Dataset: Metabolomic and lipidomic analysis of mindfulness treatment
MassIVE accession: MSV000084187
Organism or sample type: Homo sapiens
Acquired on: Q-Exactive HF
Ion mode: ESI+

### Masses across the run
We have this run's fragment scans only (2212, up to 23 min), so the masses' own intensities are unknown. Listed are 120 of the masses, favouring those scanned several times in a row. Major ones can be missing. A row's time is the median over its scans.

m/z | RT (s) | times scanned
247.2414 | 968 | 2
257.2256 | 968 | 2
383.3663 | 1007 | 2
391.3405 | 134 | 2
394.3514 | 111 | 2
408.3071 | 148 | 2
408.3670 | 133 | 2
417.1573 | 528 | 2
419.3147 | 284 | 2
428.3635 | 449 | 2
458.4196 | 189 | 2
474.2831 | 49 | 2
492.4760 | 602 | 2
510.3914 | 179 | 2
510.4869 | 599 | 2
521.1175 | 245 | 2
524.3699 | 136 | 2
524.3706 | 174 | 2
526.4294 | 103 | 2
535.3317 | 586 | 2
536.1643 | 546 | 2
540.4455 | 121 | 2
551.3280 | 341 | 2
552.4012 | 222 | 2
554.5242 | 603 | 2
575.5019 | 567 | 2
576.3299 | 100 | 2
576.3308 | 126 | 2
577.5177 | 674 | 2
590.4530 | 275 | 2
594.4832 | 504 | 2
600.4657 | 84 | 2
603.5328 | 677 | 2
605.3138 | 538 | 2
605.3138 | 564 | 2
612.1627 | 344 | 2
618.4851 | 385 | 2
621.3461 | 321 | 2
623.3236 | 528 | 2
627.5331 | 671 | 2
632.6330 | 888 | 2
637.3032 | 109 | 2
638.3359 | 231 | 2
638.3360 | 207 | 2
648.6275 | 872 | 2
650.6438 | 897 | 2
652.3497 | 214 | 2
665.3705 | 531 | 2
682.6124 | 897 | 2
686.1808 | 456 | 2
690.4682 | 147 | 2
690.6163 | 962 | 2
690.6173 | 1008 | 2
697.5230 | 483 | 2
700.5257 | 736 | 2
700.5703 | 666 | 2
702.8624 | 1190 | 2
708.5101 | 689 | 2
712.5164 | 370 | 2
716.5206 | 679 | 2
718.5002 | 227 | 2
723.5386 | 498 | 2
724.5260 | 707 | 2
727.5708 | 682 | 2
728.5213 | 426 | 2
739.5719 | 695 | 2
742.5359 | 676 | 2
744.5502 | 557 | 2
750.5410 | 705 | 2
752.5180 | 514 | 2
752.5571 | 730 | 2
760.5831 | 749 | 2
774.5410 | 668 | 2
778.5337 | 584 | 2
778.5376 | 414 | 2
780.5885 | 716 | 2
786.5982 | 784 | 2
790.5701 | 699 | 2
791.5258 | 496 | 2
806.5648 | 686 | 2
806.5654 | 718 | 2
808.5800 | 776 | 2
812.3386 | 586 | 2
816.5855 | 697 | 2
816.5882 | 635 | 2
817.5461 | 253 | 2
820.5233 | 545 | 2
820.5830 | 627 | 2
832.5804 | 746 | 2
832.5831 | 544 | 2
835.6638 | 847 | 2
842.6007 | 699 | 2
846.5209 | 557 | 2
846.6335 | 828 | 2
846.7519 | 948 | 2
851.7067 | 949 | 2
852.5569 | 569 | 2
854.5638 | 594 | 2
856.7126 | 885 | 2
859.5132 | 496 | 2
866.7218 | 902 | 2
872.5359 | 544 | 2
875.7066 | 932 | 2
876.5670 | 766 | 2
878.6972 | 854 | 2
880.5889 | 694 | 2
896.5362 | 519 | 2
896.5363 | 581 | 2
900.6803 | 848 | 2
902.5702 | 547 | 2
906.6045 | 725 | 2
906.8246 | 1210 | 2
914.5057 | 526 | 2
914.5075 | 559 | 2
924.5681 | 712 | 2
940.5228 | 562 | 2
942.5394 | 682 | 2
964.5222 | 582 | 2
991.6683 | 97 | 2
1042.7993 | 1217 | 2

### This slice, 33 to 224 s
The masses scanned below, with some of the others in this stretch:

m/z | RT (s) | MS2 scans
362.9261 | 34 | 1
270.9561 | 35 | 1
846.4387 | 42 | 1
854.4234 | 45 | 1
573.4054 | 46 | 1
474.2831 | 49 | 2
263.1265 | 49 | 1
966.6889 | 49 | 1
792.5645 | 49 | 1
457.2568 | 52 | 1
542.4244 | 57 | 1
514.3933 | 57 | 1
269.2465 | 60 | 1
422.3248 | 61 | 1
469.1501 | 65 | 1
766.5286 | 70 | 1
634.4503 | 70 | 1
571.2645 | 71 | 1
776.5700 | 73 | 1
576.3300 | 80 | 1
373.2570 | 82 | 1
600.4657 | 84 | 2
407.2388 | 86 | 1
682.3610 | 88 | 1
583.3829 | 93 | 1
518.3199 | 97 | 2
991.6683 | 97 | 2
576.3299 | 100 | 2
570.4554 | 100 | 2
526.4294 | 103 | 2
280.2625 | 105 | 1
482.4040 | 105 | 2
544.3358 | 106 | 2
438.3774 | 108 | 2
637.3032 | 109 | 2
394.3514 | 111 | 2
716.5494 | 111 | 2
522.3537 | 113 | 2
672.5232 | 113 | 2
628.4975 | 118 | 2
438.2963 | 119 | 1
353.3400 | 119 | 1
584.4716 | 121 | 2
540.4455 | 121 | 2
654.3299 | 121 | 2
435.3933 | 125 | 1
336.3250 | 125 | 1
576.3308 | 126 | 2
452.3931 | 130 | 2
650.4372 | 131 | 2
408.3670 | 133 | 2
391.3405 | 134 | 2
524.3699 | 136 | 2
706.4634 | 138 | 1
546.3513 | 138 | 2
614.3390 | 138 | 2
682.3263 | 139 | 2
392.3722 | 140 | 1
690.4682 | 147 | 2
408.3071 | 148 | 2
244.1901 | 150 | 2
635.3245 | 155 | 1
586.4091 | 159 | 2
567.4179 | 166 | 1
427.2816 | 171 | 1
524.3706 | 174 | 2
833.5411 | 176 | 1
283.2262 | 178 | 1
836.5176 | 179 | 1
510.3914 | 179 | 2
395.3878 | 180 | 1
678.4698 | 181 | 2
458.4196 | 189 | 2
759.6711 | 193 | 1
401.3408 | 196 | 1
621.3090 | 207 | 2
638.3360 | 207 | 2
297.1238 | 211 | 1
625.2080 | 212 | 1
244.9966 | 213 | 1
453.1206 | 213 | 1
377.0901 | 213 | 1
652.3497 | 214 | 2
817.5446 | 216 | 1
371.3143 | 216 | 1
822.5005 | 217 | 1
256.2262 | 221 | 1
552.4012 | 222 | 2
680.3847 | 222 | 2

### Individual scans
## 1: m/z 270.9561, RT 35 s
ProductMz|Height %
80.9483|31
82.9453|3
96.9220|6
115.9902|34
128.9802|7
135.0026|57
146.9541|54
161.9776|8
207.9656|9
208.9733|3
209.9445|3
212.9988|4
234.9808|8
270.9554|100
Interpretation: Likely inorganic or metal-containing ion. (p = 0.65)

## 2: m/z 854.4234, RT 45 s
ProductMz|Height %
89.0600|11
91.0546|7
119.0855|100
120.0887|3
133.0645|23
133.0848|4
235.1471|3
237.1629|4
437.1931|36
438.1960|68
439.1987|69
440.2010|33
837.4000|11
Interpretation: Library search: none. No confident formula. Mass differences fit NH3 to 837.4000. Low-mass fragments fit 119.0855 C9H11+, 91.0546 C7H7+, 89.0600 C4H9O2+.

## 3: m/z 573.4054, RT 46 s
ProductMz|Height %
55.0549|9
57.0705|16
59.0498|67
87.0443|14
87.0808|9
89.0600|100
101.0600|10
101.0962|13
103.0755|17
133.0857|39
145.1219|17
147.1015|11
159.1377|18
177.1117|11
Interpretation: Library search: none. No confident formula. Low-mass fragments fit 103.0755 C5H11O2+, 101.0962 C6H13O+, 101.0600 C5H9O2+, 89.0600 C4H9O2+, 87.0808 C5H11O+, 87.0443 C4H7O2+, 59.0498 C3H7O+, 57.0705 C4H9+, 55.0549 C4H7+. Possible markers: 89.0600 (polyethylene glycol unit).

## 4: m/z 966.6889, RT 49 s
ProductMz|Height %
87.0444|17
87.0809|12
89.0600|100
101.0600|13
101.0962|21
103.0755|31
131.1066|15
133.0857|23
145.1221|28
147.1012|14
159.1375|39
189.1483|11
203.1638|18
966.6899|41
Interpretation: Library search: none. No confident formula. Low-mass fragments fit 103.0755 C5H11O2+, 101.0962 C6H13O+, 101.0600 C5H9O2+, 89.0600 C4H9O2+, 87.0809 C5H11O+, 87.0444 C4H7O2+. Possible markers: 89.0600 (polyethylene glycol unit).

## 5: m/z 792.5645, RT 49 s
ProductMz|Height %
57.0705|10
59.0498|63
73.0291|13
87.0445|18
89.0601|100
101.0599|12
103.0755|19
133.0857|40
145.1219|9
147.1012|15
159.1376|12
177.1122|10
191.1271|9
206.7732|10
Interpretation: Ion formula probably C38H82NO15+. (p = 0.76).
Assigned peaks: 57.0705 C4H9+; 59.0498 C3H7O+; 73.0291 C3H5O2+; 87.0445 C4H7O2+; 89.0601 C4H9O2+; 101.0599 C5H9O2+; 103.0755 C5H11O2+; 133.0857 C6H13O3+; 145.1219 C8H17O2+; 147.1012 C7H15O3+; 159.1376 C9H19O2+; 177.1122 C8H17O4+; 191.1271 C9H19O4+

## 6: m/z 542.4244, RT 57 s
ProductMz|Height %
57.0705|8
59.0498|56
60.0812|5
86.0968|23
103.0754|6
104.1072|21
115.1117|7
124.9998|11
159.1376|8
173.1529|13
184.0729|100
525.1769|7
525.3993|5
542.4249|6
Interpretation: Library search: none. No confident formula. Low-mass fragments fit 104.1072 C5H14NO+, 103.0754 C5H11O2+, 86.0968 C5H12N+, 60.0812 C3H10N+, 59.0498 C3H7O+, 57.0705 C4H9+. Possible markers: 104.1072 (choline).

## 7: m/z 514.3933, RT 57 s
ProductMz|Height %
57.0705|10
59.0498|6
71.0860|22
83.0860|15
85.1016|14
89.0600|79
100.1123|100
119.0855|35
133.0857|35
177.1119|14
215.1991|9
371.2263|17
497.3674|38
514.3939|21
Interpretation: Ion formula probably C25H56NO9+. (p = 0.76). Class: Organooxygen compounds.
Assigned peaks: 57.0705 C4H9+; 59.0498 C3H7O+; 71.0860 C5H11+; 83.0860 C6H11+; 85.1016 C6H13+; 89.0600 C4H9O2+; 119.0855 C9H11+; 133.0857 C6H13O3+; 177.1119 C8H17O4+; 371.2263 C16H35O9+; 497.3674 C25H53O9+ (loss of NH3); 514.3939 C25H56NO9+ (precursor)

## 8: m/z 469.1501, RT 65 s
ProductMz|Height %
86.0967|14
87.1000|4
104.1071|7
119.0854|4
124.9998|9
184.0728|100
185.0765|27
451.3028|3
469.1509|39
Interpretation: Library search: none. No confident formula. Low-mass fragments fit 104.1071 C5H14NO+, 86.0967 C5H12N+.

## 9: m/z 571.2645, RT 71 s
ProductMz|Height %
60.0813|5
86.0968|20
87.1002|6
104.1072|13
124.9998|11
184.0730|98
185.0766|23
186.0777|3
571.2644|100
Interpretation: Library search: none. No confident formula. Low-mass fragments fit 104.1072 C5H14NO+, 86.0968 C5H12N+, 60.0813 C3H10N+.

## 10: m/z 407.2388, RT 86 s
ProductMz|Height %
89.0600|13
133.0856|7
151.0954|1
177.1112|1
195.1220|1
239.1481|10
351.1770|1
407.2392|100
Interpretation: Ion C21H36NaO6+, likely [M+Na]+ of C21H36O6; structure open. This ion alone may not settle the call. (p = 0.82).
Assigned peaks: 195.1220 C8H19O5+; 239.1481 C10H23O6+; 351.1770 C17H28NaO6+ (loss of C4H8); 407.2392 C21H36NaO6+ (precursor)

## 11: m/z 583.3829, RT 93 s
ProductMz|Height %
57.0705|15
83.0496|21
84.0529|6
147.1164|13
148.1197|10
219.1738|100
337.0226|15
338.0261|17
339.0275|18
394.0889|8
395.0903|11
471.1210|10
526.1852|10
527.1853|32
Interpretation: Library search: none. No confident formula. Low-mass fragments fit 147.1164 C11H15+, 83.0496 C5H7O+, 57.0705 C4H9+.

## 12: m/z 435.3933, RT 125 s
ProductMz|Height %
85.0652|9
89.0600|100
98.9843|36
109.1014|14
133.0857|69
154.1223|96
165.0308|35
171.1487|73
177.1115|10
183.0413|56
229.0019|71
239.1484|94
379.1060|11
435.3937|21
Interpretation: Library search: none. No confident formula. Low-mass fragments fit 109.1014 C8H13+, 89.0600 C4H9O2+, 85.0652 C5H9O+. Possible markers: 89.0600 (polyethylene glycol unit).

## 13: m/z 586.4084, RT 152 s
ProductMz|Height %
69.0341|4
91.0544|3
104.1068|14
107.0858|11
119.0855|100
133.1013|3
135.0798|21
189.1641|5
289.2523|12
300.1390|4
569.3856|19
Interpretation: The ion is best explained as C35H56NO6+.
Assigned peaks: 107.0858 C8H11+; 119.0855 C9H11+; 135.0798 C9H11O+; 189.1641 C14H21+; 289.2523 C20H33O+; 569.3856 C35H53O6+ (loss of NH3)

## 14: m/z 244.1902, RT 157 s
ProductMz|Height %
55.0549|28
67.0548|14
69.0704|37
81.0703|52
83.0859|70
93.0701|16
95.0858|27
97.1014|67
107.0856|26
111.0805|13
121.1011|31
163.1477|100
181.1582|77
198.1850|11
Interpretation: The ion is C13H26NO3+. (p = 1.00).
Assigned peaks: 55.0549 C4H7+; 67.0548 C5H7+; 69.0704 C5H9+; 81.0703 C6H9+; 83.0859 C6H11+; 93.0701 C7H9+; 95.0858 C7H11+; 97.1014 C7H13+; 107.0856 C8H11+; 111.0805 C7H11O+; 121.1011 C9H13+; 163.1477 C12H19+; 181.1582 C12H21O+ (loss of CH5NO2); 198.1850 C12H24NO+ (loss of CH2O2)

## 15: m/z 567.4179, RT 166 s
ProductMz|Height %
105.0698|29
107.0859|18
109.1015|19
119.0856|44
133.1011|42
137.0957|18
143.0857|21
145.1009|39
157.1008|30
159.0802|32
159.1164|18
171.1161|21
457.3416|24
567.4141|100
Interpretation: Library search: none. No confident formula. Low-mass fragments fit 159.1164 C12H15+, 157.1008 C12H13+, 145.1009 C11H13+, 143.0857 C11H11+, 133.1011 C10H13+, 119.0856 C9H11+, 109.1015 C8H13+, 107.0859 C8H11+, 105.0698 C8H9+.

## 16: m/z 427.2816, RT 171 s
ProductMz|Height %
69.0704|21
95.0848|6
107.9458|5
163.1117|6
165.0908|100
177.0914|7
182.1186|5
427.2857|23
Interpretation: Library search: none. Formula candidates: C27H39O4+, score 0.35. Low-mass fragments fit 95.0848 C7H11+, 69.0704 C5H9+.

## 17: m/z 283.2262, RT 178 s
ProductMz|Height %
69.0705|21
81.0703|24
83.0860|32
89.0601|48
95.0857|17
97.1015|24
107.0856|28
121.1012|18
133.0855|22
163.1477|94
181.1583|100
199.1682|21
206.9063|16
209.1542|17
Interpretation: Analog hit: FA 13:1;O2 | [M+H-H2O]+ | delta +56.0626 | +C4H8. (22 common, 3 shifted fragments) That gives C17H31O3+. The link is tentative.
Assigned peaks: 69.0705 C5H9+; 81.0703 C6H9+; 83.0860 C6H11+; 95.0857 C7H11+; 97.1015 C7H13+; 107.0856 C8H11+; 121.1012 C9H13+; 163.1477 C12H19+; 181.1583 C12H21O+

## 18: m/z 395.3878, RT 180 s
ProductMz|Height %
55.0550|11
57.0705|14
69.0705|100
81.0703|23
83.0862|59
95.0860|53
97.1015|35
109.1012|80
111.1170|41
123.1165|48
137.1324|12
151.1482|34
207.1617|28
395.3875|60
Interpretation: Ion C26H51O2+, likely [M+H]+ of C26H50O2; structure open. (p = 0.78).
Assigned peaks: 55.0550 C4H7+; 57.0705 C4H9+; 69.0705 C5H9+; 81.0703 C6H9+; 83.0862 C6H11+; 95.0860 C7H11+; 97.1015 C7H13+; 109.1012 C8H13+; 111.1170 C8H15+; 123.1165 C9H15+; 137.1324 C10H17+; 151.1482 C11H19+; 395.3875 C26H51O2+ (precursor)

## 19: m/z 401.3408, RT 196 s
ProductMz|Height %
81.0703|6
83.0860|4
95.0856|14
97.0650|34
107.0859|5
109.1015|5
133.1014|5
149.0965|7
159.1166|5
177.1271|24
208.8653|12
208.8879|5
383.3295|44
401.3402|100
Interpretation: The ion is C27H45O2+. (p = 1.00).
Assigned peaks: 81.0703 C6H9+; 83.0860 C6H11+; 95.0856 C7H11+; 97.0650 C6H9O+; 107.0859 C8H11+; 109.1015 C8H13+; 133.1014 C10H13+; 149.0965 C10H13O+; 159.1166 C12H15+; 177.1271 C12H17O+; 383.3295 C27H43O+ (loss of H2O); 401.3402 C27H45O2+ (precursor)

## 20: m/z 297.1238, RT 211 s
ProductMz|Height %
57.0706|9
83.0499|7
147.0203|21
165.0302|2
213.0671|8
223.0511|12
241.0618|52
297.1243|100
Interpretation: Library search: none. Formula candidates: C15H22O4P+, score 0.13. Mass differences fit C4H8 to 241.0618. Low-mass fragments fit 83.0499 C5H7O+, 57.0706 C4H9+.

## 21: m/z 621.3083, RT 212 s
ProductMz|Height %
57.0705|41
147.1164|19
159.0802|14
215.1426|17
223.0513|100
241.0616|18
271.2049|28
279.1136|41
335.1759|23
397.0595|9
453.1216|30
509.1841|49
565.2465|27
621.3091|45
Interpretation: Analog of Bis (2,4-di-tert-butylphenyl) pentaerythritol diphosphite (CC(C)(C)c1ccc(OP2OCC3(CO2)COP(Oc2ccc(C(C)(C)C)cc2C(C)(C)C)OC3)c(C(C)(C)C)c1); mass difference +15.9949, +O. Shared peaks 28, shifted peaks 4. Ion C33H51O7P2+, neutral C33H50O7P2. Probably an extra oxygen (hydroxylated or oxidized form); the site is not known. The link is tentative.
Assigned peaks: 57.0705 C4H9+; 147.1164 C11H15+; 159.0802 C11H11O+; 215.1426 C15H19O+; 223.0513 C11H12O3P+; 241.0616 C11H14O4P+; 271.2049 C19H27O+; 453.1216 C21H27O7P2+; 509.1841 C25H35O7P2+; 621.3091 C33H51O7P2+ (precursor)

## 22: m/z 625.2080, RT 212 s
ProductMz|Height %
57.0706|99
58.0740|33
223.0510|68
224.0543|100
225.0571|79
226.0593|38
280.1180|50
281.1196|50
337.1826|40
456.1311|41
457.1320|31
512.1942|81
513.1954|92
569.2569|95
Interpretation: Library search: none. No confident formula. Low-mass fragments fit 57.0706 C4H9+.

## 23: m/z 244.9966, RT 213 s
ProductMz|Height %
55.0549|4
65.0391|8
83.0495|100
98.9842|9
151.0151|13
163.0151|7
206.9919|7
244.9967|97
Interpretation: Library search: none. Formula candidates: C5H11O7P2+, score 0.73. The first would be C5H10O7P2 as [M+H]+. If C5H11O7P2+: assigned product ions: 163.0151 C5H8O4P+, 151.0151 C4H8O4P+, 98.9842 H4O4P+, 83.0495 C5H7O+, 65.0391 C5H5+.

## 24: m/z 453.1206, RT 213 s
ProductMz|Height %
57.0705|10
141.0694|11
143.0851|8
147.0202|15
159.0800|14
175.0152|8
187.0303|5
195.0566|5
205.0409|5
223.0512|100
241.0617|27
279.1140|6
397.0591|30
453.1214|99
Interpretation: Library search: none. No confident formula. Mass differences fit C4H8 to 397.0591. Low-mass fragments fit 143.0851 C11H11+, 141.0694 C11H9+, 57.0705 C4H9+.

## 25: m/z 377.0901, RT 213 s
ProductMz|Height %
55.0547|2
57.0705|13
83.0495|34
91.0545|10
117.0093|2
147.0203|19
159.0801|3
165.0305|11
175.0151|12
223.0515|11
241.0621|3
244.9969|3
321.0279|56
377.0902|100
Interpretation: Likely metal adduct ion. (p = 0.66)

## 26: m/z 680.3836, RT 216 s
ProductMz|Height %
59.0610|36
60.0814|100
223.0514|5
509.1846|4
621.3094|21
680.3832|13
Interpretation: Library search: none. No confident formula. Low-mass fragments fit 60.0814 C3H10N+, 59.0610 C2H7N2+.

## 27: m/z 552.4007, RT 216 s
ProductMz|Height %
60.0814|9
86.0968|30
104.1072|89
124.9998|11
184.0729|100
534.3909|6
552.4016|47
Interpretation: Level 3: LPC 20:0 | C28H58NO7P | [M+H]+.
Assigned peaks: 60.0814 C3H10N+; 86.0968 C5H12N+; 104.1072 C5H14NO+; 124.9998 C2H6O4P+; 184.0729 C5H15NO4P+; 534.3909 C28H57NO6P+ (loss of H2O); 552.4016 C28H59NO7P+ (precursor)

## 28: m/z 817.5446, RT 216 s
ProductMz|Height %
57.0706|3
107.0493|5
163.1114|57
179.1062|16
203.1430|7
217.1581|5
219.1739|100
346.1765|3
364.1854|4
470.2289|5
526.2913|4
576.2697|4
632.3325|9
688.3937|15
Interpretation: Ion formula probably C48H73N4O7+. (p = 0.67).
Candidates for C48H69N3O7 [M+NH4]+, with the chance of each: CC(C)(C)c1cc(Cn2c(=O)n(Cc3cc(C(C)(C)C)c(O)c(C(C)(C)C)c3)c(=O)n(Cc3cc(C(C)(C)C)c(O)c(C(C)(C)CO)c3)c2=O)cc(C(C)(C)C)c1O (in silico): 0.07; CC(C)(C)c1cc(Cn2c(=O)n(Cc3cc(C(C)(C)C)c(O)c(C(C)(C)C)c3)c(=O)n(Cc3cc(C(C)(C)C)c(O)c(C(C)(C)C)c3O)c2=O)cc(C(C)(C)C)c1O (in silico): 0.05; CC(C)(C)c1cc(Cn2c(=O)n(Cc3cc(C(C)(C)C)c(O)c(C(C)(C)C)c3)c(=O)n(C(O)c3cc(C(C)(C)C)c(O)c(C(C)(C)C)c3)c2=O)cc(C(C)(C)C)c1O (in silico): 0.04; not listed: 0.84
Assigned peaks: 107.0493 C7H7O+; 163.1114 C11H15O+; 179.1062 C11H15O2+; 203.1430 C14H19O+; 217.1581 C15H21O+; 219.1739 C15H23O+; 364.1854 C18H26N3O5+; 470.2289 C25H32N3O6+; 526.2913 C29H40N3O6+; 632.3325 C36H46N3O7+; 688.3937 C40H54N3O7+

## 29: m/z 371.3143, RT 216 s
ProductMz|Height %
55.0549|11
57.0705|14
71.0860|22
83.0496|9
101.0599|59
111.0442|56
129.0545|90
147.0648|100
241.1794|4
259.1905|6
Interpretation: Level 2: Di(2-ethylhexyl) adipate | C22H42O4 | [M+H]+ | CCCCC(CC)COC(=O)CCCCC(=O)OCC(CC)CCCC.
Assigned peaks: 55.0549 C4H7+; 57.0705 C4H9+ (*CCCC); 71.0860 C5H11+; 83.0496 C5H7O+; 101.0599 C5H9O2+; 111.0442 C6H7O2+; 129.0545 C6H9O3+; 147.0648 C6H11O4+; 241.1794 C14H25O3+ (*C(=O)CCCCC(=O)OCC(CC)CCCC); 259.1905 C14H27O4+ (*OC(=O)CCCCC(=O)OCC(CC)CCCC)

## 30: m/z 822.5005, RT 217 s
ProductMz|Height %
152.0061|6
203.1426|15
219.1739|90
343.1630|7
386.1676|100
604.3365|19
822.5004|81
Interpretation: Ion formula probably C48H69N3NaO7+. (p = 0.62).
Candidates for C48H69N3O7 [M+Na]+, with the chance of each: CC(C)(C)c1cc(Cn2c(=O)n(Cc3cc(C(C)(C)C)c(O)c(C(C)(C)C)c3)c(=O)n(Cc3cc(C(C)(C)C)c(O)c(C(C)(C)CO)c3)c2=O)cc(C(C)(C)C)c1O (in silico): 0.06; CC(C)(C)c1cc(Cn2c(=O)n(Cc3cc(C(C)(C)C)c(O)c(C(C)(C)C)c3)c(=O)n(C(O)c3cc(C(C)(C)C)c(O)c(C(C)(C)C)c3)c2=O)cc(C(C)(C)C)c1O (in silico): 0.05; CC(C)(C)c1cc(Cn2c(=O)n(Cc3cc(C(C)(C)C)c(O)c(C(C)(C)C)c3)c(=O)n(Cc3cc(C(C)(C)C)c(O)c(C(C)(C)C)c3O)c2=O)cc(C(C)(C)C)c1O (in silico): 0.04; not listed: 0.85
Assigned peaks: 152.0061 C3H3N3NaO3+; 203.1426 C14H19O+; 219.1739 C15H23O+; 343.1630 C17H24N2NaO4+; 822.5004 C48H69N3NaO7+ (precursor)

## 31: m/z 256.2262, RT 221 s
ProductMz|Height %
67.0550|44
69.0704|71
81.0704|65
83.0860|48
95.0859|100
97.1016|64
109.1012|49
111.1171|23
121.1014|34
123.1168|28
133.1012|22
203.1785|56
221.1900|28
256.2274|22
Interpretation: The ion is C15H30NO2+. (p = 1.00).
Assigned peaks: 67.0550 C5H7+; 69.0704 C5H9+; 81.0704 C6H9+; 83.0860 C6H11+; 95.0859 C7H11+; 97.1016 C7H13+; 109.1012 C8H13+; 111.1171 C8H15+; 121.1014 C9H13+; 123.1168 C9H15+; 133.1012 C10H13+; 221.1900 C15H25O+ (loss of H2O + NH3); 256.2274 C15H30NO2+ (precursor)

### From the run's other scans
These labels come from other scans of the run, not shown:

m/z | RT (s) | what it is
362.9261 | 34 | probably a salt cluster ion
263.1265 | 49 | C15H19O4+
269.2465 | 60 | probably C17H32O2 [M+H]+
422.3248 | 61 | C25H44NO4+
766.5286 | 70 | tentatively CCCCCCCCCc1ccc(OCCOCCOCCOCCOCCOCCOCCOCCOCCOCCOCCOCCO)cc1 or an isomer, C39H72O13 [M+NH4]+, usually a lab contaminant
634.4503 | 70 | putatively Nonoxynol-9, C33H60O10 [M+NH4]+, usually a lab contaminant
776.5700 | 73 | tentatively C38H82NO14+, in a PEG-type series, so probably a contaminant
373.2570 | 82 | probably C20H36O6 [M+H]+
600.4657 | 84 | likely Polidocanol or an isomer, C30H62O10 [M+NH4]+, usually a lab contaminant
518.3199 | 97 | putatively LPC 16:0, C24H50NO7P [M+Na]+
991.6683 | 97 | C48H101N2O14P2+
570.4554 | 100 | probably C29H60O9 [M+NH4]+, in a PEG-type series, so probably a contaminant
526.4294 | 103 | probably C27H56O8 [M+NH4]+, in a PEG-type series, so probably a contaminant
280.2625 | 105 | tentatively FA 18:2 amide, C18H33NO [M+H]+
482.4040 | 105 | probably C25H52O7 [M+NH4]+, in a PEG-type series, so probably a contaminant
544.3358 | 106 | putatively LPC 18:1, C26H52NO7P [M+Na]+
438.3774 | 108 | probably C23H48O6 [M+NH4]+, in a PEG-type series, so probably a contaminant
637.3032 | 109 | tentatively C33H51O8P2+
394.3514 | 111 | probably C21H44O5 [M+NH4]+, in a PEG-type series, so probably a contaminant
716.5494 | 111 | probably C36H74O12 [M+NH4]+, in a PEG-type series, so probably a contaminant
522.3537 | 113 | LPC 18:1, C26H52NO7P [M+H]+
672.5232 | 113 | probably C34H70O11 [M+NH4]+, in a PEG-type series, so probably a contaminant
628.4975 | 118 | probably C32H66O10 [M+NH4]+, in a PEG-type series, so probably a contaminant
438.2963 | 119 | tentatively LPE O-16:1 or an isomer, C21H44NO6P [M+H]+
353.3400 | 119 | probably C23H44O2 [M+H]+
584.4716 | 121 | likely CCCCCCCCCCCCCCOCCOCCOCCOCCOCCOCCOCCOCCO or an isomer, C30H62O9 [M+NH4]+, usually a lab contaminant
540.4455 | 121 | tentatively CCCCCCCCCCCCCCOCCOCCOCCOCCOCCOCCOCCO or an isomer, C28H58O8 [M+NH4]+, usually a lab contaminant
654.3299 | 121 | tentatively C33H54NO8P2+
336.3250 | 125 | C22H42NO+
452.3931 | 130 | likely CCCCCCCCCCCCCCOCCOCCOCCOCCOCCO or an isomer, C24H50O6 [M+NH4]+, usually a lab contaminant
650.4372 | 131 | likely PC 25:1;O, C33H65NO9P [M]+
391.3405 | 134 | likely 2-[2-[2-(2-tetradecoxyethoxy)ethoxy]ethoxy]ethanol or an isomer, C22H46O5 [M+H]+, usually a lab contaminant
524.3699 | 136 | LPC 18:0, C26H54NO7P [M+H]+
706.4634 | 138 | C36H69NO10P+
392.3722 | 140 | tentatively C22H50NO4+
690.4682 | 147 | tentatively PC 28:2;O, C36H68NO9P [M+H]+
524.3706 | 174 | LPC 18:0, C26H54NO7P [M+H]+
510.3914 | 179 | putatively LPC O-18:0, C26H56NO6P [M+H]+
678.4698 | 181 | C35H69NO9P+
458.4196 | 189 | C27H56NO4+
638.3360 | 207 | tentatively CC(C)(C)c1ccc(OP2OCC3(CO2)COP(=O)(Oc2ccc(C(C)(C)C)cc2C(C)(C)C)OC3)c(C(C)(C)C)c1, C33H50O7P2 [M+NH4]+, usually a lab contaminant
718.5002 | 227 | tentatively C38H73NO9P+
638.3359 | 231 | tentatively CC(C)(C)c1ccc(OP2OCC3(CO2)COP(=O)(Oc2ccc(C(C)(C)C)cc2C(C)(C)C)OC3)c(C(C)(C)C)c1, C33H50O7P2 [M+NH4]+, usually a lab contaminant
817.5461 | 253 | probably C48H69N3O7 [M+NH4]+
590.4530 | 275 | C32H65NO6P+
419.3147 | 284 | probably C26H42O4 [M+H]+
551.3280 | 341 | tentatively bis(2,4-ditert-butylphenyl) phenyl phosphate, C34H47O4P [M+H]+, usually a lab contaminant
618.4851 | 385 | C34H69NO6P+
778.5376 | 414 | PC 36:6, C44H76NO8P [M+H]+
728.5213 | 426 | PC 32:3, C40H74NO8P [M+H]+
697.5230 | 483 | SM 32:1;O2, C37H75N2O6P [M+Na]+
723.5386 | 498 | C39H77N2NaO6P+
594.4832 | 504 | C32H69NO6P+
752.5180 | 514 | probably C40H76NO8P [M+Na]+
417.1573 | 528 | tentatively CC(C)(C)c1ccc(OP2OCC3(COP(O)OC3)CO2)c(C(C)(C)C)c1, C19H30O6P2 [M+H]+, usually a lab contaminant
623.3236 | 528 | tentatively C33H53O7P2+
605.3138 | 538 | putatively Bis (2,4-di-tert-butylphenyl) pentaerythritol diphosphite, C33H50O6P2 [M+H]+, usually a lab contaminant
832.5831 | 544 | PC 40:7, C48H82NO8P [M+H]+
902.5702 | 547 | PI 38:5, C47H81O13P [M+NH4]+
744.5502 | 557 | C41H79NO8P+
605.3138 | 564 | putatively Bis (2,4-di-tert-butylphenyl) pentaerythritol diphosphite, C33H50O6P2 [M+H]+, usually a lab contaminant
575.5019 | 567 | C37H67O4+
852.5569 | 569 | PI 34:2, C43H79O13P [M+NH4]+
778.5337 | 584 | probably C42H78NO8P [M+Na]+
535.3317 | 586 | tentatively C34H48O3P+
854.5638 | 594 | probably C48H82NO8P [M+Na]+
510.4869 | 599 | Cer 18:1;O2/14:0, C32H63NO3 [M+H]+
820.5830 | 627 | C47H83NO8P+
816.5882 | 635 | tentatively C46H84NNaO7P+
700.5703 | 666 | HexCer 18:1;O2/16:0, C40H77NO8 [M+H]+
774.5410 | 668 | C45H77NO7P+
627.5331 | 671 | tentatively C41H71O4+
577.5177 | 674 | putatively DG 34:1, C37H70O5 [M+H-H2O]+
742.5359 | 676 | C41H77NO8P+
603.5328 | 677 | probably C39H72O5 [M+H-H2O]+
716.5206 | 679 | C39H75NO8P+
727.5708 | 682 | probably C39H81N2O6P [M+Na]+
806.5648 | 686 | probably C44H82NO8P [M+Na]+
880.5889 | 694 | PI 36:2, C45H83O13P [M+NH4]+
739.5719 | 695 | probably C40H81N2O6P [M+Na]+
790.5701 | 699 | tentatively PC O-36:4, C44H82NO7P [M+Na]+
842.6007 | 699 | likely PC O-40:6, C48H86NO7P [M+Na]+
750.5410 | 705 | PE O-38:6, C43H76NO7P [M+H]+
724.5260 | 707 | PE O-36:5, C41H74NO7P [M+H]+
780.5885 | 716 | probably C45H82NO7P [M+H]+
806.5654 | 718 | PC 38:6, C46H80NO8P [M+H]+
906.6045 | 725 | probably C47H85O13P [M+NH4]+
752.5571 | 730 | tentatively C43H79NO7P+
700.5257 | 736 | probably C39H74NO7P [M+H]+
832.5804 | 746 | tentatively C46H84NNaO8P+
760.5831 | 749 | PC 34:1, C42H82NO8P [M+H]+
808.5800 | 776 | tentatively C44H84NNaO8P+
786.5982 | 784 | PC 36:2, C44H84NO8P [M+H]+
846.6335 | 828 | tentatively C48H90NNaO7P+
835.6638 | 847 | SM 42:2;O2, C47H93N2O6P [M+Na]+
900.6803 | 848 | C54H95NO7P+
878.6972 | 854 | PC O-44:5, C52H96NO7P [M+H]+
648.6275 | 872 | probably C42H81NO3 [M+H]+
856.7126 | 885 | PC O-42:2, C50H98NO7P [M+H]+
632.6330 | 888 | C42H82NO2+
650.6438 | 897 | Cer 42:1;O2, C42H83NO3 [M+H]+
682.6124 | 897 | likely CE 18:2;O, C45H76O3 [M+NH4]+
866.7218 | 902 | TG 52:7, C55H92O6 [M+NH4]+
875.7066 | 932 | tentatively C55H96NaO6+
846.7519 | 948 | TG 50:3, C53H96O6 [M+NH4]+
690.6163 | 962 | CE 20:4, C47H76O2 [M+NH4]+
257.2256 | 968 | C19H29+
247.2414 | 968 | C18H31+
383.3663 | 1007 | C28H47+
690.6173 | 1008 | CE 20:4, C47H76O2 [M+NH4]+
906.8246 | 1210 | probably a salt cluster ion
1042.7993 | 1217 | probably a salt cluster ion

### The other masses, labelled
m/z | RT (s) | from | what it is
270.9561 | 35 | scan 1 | probably an inorganic or metal-containing ion
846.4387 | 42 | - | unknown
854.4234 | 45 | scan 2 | unknown
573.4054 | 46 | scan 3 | unknown
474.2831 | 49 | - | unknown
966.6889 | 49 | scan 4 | unknown
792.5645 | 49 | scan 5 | tentatively C38H82NO15+
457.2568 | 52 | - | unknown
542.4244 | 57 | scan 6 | unknown
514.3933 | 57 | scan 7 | tentatively C25H56NO9+
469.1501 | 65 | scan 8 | unknown
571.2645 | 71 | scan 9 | unknown
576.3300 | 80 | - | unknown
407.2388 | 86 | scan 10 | probably C21H36O6 [M+Na]+
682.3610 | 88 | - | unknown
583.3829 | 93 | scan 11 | unknown
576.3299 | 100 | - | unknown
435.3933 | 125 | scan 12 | unknown
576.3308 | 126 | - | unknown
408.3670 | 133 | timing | probably [M+NH4]+ of the molecule that gives 391.3405 (C22H46O5), usually a lab contaminant
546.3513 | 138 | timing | probably [M+Na]+ of the molecule that gives 524.3699 (LPC 18:0)
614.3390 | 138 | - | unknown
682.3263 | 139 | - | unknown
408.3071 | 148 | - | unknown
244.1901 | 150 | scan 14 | C13H26NO3+
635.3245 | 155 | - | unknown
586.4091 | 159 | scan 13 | C35H56NO6+
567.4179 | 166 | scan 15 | unknown
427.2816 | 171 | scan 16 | unknown
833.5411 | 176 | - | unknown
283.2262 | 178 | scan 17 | C17H31O3+
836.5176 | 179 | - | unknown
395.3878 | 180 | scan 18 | probably C26H50O2 [M+H]+
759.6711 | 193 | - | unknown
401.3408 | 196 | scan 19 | C27H45O2+
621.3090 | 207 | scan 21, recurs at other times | C33H51O7P2+ (perhaps background, or a peak's tail)
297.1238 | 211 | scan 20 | unknown
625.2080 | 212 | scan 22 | unknown
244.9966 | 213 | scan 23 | unknown
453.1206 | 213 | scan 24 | unknown
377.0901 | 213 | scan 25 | probably a metal adduct ion
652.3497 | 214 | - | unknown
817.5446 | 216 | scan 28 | tentatively C48H73N4O7+
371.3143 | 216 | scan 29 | putatively Di(2-ethylhexyl) adipate, C22H42O4 [M+H]+, usually a lab contaminant
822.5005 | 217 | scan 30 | tentatively C48H69N3NaO7+
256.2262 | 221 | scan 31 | C15H30NO2+
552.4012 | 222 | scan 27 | LPC 20:0, C28H58NO7P [M+H]+
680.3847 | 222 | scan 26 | unknown
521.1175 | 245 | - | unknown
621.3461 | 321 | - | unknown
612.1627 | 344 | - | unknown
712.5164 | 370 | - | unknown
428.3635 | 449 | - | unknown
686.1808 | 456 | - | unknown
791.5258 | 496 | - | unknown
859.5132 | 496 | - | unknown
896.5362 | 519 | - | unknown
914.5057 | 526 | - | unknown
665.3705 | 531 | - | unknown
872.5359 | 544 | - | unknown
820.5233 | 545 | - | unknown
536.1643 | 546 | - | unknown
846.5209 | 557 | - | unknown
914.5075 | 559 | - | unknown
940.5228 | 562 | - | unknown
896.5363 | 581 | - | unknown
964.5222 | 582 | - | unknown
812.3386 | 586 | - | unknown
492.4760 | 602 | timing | probably [M+H-H2O]+ of the molecule that gives 510.4869 (Cer 18:1;O2/14:0)
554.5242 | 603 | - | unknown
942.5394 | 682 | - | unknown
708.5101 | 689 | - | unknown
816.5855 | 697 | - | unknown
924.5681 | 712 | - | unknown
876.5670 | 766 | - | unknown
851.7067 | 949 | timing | probably [M+Na]+ of the molecule that gives 846.7519 (TG 50:3)
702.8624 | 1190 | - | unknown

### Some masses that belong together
- At 134 s, 2 masses probably come from one molecule, likely 2-[2-[2-(2-tetradecoxyethoxy)ethoxy]ethoxy]ethanol or an isomer (C22H46O5), usually a lab contaminant: 391.3405 [M+H]+ and 408.3670 [M+NH4]+.
- At 136 s, 2 masses probably come from one molecule, LPC 18:0 (C26H54NO7P): 524.3699 [M+H]+ and 546.3513 [M+Na]+.
- At 599 s, 2 masses probably come from one molecule, Cer 18:1;O2/14:0 (C32H63NO3): 510.4869 [M+H]+ and 492.4760 [M+H-H2O]+.
- At 948 s, 2 masses probably come from one molecule, TG 50:3 (C53H96O6): 846.7519 [M+NH4]+ and 851.7067 [M+Na]+.